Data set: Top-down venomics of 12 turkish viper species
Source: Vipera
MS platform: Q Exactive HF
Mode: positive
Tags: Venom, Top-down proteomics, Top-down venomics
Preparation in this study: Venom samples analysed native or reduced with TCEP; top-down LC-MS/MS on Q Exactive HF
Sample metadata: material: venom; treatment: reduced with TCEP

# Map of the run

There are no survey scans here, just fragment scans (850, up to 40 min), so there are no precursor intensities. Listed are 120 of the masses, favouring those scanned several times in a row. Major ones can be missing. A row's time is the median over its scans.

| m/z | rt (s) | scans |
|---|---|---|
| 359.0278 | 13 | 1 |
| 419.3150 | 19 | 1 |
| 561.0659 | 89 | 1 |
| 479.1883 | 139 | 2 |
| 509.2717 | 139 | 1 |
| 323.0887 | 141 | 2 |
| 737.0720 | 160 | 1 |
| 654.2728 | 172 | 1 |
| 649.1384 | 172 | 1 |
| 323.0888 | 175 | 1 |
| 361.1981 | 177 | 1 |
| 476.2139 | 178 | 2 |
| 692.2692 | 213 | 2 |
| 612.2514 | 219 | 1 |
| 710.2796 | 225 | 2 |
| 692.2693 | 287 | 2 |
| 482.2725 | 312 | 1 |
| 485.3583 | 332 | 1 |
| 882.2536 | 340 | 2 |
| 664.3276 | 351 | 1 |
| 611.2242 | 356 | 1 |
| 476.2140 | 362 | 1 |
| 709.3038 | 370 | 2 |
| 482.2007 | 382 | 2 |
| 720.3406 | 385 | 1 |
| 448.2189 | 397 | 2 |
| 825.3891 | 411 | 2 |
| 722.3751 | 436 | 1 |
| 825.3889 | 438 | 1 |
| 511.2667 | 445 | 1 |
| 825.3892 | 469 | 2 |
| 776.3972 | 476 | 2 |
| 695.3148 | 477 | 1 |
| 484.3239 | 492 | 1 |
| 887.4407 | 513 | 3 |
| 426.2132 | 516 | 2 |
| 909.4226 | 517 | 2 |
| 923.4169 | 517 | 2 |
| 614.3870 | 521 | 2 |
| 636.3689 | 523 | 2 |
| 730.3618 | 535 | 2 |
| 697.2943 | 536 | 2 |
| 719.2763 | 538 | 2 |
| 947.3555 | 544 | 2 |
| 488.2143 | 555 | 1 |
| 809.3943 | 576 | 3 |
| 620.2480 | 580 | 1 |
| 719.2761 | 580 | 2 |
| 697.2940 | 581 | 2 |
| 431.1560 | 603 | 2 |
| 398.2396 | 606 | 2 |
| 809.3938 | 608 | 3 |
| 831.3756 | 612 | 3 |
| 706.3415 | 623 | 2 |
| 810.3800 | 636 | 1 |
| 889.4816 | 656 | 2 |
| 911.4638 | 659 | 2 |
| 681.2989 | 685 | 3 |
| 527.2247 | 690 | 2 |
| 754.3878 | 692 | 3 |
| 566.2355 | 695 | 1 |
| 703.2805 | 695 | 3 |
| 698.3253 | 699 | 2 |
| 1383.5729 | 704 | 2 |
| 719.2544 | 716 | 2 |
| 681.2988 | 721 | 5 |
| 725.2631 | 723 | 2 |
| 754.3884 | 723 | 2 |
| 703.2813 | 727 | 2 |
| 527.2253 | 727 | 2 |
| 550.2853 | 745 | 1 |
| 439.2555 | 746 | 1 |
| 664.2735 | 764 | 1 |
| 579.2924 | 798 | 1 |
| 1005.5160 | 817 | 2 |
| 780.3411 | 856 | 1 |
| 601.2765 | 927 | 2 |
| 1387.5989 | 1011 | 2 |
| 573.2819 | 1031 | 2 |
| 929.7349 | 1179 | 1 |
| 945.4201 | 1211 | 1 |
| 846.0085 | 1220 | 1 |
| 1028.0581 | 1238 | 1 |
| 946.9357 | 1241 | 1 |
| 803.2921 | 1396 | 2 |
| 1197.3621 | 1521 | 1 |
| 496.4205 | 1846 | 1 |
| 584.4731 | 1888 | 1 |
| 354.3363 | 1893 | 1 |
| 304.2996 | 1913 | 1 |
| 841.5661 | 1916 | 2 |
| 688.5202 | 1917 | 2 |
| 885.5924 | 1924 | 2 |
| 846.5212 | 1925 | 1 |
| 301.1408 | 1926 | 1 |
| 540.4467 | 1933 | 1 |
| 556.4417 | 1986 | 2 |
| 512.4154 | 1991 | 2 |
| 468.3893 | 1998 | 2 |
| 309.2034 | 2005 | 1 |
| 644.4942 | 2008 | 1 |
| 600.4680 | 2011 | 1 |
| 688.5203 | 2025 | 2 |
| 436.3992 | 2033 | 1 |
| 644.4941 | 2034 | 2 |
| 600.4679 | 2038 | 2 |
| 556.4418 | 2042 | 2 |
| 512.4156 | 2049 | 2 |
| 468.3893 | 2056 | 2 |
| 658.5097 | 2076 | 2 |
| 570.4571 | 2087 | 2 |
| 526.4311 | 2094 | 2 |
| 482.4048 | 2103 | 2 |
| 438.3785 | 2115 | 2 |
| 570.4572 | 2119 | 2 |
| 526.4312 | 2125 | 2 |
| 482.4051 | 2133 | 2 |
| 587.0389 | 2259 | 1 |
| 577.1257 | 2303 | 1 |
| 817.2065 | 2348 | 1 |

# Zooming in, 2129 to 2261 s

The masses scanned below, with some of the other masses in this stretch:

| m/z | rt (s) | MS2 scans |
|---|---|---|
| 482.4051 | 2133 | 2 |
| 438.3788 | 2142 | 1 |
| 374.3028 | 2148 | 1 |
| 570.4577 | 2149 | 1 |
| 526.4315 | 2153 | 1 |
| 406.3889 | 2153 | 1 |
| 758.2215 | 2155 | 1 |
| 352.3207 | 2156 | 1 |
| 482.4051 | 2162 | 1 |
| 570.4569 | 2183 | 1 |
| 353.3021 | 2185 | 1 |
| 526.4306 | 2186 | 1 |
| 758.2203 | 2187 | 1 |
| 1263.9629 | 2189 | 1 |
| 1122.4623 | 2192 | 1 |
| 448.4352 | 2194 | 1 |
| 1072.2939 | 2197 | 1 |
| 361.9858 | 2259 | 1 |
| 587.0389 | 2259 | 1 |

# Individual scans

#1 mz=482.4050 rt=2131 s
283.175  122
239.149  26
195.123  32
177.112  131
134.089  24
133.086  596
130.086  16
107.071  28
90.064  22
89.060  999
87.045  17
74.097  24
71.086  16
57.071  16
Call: Likely formula C25H52O7 ([M+NH4]+, ion C25H56NO7+). Likely class: Organooxygen compounds.
Structure candidates for C25H52O7 [M+NH4]+, most likely first:
- CCCCCCCCCCCCCOCCOCCOCCOCCOCCOCCO 0.27
- CCCCCCCCCCCC(C)OCCOCCOCCOCCOCCOCCO (in silico) 0.08
- not listed 0.65
Assigned peaks:
- 283.175: C12H27O7+

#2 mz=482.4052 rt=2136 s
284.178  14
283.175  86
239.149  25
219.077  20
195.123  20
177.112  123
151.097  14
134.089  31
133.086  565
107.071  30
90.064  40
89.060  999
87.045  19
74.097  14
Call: Likely formula C25H52O7 ([M+NH4]+, ion C25H56NO7+). Likely class: Organooxygen compounds.
Structure candidates for C25H52O7 [M+NH4]+, most likely first:
- CCCCCCCCCCCCCOCCOCCOCCOCCOCCOCCO 0.21
- CCCCCCCCCCCC(C)OCCOCCOCCOCCOCCOCCO (in silico) 0.12
- CC(C)CCCCCCCCCCOCCOCCOCCOCCOCCOCCO 0.03
- not listed 0.64
Assigned peaks:
- 283.175: C12H27O7+

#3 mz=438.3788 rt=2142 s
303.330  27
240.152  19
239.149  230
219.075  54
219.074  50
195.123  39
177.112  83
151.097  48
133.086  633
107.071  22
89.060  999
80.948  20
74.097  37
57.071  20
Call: Likely formula C23H48O6 ([M+NH4]+, ion C23H52NO6+). Likely class: Organooxygen compounds.
Structure candidates for C23H48O6 [M+NH4]+, most likely first:
- 2-[2-[2-[2-(2-tridecoxyethoxy)ethoxy]ethoxy]ethoxy]ethanol, CCCCCCCCCCCCCOCCOCCOCCOCCOCCO 0.13
- CCCCCCCCCCCC(C)OCCOCCOCCOCCOCCO (in silico) 0.08
- CCCCCCCC(CCCCC)OCCOCCOCCOCCOCCO 0.03
- not listed 0.76
Assigned peaks:
- 239.149: C10H23O6+
- 151.097: C6H15O4+

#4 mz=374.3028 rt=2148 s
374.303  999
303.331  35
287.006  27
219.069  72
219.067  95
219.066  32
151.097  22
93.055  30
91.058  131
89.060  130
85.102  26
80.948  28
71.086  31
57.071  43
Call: The ion is C22H41NNaO2+. Another ion of the same compound would help confirm this.

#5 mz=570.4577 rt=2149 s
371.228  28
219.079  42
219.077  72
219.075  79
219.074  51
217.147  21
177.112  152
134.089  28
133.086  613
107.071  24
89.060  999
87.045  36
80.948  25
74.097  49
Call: Likely formula C29H60O9 ([M+NH4]+, ion C29H64NO9+). Likely class: Organooxygen compounds.
Structure candidates for C29H60O9 [M+NH4]+, most likely first:
- CCCCCCCCCCCC(C)OCCOCCOCCOCCOCCOCCOCCOCCO 0.26
- CCCCCCCCCCCCCOCCOCCOCCOCCOCCOCCOCCOCCO 0.14
- CCCCCCCCCCC(CC)OCCOCCOCCOCCOCCOCCOCCOCCO (in silico) 0.04
- CCCCCCC(CCCCCC)OCCOCCOCCOCCOCCOCCOCCOCCO (in silico) 0.03
- not listed 0.53
Assigned peaks:
- 177.112: C8H17O4+
- 133.086: C6H13O3+
- 89.060: C4H9O2+

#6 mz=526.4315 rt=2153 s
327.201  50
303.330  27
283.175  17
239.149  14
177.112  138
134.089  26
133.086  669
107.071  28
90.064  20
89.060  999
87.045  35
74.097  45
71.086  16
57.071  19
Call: Likely formula C27H56O8 ([M+NH4]+, ion C27H60NO8+). Likely class: Organooxygen compounds.
Structure candidates for C27H56O8 [M+NH4]+, most likely first:
- CCCCCCCCCCCCCOCCOCCOCCOCCOCCOCCOCCO 0.19
- CCCCCCCCCCCC(C)OCCOCCOCCOCCOCCOCCOCCO (in silico) 0.10
- not listed 0.71
Assigned peaks:
- 327.201: C14H31O8+

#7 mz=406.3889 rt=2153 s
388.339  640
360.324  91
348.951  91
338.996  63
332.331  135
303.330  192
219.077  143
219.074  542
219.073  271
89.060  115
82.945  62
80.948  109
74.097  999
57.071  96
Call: Fragments with one fitting formula: 89.060 C4H9O2+, 74.097 C4H12N+, 57.071 C4H9+.

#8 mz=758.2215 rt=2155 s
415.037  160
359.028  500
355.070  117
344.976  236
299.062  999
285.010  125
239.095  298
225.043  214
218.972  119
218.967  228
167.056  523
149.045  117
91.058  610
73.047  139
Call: Reads as siloxane background ion.

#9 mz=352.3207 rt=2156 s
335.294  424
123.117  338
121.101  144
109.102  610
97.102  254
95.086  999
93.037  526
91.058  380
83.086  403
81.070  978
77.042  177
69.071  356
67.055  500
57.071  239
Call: Likely formula C22H38O2 ([M+NH4]+, ion C22H42NO2+).
Assigned peaks:
- 335.294: C22H39O2+
- 123.117: C9H15+
- 121.101: C9H13+
- 109.102: C8H13+
- 97.102: C7H13+
- 95.086: C7H11+
- 83.086: C6H11+
- 81.070: C6H9+
- 69.071: C5H9+
- 67.055: C5H7+
- 57.071: C4H9+

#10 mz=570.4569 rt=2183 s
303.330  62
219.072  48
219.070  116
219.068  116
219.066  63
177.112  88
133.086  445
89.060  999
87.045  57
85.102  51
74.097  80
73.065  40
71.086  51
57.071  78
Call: Likely formula C29H60O9 ([M+NH4]+, ion C29H64NO9+). Likely class: Organooxygen compounds.
Structure candidates for C29H60O9 [M+NH4]+, most likely first:
- CCCCCCCCCCCC(C)OCCOCCOCCOCCOCCOCCOCCOCCO 0.26
- CCCCCCCCCCCCCOCCOCCOCCOCCOCCOCCOCCOCCO 0.14
- CCCCCCCCCCC(CC)OCCOCCOCCOCCOCCOCCOCCOCCO (in silico) 0.04
- CCCCCCC(CCCCCC)OCCOCCOCCOCCOCCOCCOCCOCCO (in silico) 0.03
- not listed 0.53
Assigned peaks:
- 177.112: C8H17O4+
- 133.086: C6H13O3+
- 89.060: C4H9O2+
- 87.045: C4H7O2+
- 85.102: C6H13+
- 71.086: C5H11+
- 57.071: C4H9+

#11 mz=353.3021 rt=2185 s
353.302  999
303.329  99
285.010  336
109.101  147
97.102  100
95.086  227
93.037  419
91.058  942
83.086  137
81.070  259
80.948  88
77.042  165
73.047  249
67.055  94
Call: Fragments with one fitting formula: 109.101 C8H13+, 97.102 C7H13+, 95.086 C7H11+, 83.086 C6H11+, 81.070 C6H9+, 67.055 C5H7+.

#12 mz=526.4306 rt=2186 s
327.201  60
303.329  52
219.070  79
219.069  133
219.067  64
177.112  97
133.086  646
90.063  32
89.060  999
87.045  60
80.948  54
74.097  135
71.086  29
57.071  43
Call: Tentative composition C27H60NO8+. Likely class: Organooxygen compounds.
Structure candidates for C27H56O8 [M+NH4]+, most likely first:
- CCCCCCCCCCCCCOCCOCCOCCOCCOCCOCCOCCO 0.12
- CC(C)CCCCCCCCCCOCCOCCOCCOCCOCCOCCOCCO 0.03
- CCCCCCCCCCCC(C)OCCOCCOCCOCCOCCOCCOCCO (in silico) 0.03
- not listed 0.82
Assigned peaks:
- 327.201: C14H31O8+
- 87.045: C4H7O2+
- 57.071: C4H9+

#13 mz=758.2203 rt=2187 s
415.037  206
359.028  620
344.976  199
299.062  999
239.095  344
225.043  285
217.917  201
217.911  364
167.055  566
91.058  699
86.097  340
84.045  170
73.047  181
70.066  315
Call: Fragments with one fitting formula: 86.097 C5H12N+, 84.045 C4H6NO+, 70.066 C4H8N+.

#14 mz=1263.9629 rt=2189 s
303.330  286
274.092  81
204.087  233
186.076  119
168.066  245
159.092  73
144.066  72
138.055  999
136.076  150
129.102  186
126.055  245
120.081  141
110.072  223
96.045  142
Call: Fragments with one fitting formula: 159.092 C10H11N2+, 144.066 C6H10NO3+, 129.102 C6H13N2O+, 126.055 C6H8NO2+, 120.081 C8H10N+, 110.072 C5H8N3+, 96.045 C5H6NO+.

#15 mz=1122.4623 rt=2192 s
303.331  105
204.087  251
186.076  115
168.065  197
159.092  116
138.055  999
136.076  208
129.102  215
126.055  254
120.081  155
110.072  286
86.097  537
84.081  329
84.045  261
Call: Fragments with one fitting formula: 159.092 C10H11N2+, 129.102 C6H13N2O+, 126.055 C6H8NO2+, 120.081 C8H10N+, 110.072 C5H8N3+, 86.097 C5H12N+, 84.081 C5H10N+, 84.045 C4H6NO+.

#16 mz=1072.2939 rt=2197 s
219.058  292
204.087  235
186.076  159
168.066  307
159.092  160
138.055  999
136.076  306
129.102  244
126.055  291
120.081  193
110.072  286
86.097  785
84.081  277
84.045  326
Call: Fragments with one fitting formula: 159.092 C10H11N2+, 129.102 C6H13N2O+, 126.055 C6H8NO2+, 120.081 C8H10N+, 110.072 C5H8N3+, 86.097 C5H12N+, 84.081 C5H10N+, 84.045 C4H6NO+.

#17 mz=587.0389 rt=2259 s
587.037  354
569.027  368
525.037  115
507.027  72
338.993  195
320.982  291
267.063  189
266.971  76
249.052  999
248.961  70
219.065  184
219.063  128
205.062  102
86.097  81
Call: Fragments with one fitting formula: 86.097 C5H12N+.

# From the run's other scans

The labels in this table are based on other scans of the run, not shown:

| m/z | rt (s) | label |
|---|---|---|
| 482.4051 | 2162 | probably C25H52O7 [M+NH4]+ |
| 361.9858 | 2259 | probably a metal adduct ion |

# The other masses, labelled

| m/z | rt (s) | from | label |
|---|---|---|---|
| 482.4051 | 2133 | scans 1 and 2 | probably C25H52O7 [M+NH4]+ |
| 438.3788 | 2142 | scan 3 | probably C23H48O6 [M+NH4]+ |
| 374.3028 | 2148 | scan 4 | probably C22H41NNaO2+ |
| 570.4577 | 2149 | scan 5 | probably C29H60O9 [M+NH4]+ |
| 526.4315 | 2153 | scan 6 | probably C27H56O8 [M+NH4]+ |
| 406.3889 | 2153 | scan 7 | unassigned |
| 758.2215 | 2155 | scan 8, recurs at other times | probably a siloxane background ion (perhaps background, or a peak's tail) |
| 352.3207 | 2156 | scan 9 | probably C22H38O2 [M+NH4]+ |
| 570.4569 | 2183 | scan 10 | probably C29H60O9 [M+NH4]+ |
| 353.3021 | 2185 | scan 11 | unassigned |
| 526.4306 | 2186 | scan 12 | tentatively C27H60NO8+ |
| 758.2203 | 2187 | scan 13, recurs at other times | unassigned (perhaps background, or a peak's tail) |
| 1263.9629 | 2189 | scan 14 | unassigned |
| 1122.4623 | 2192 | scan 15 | unassigned |
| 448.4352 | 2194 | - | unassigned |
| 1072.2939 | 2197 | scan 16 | unassigned |
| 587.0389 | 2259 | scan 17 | unassigned |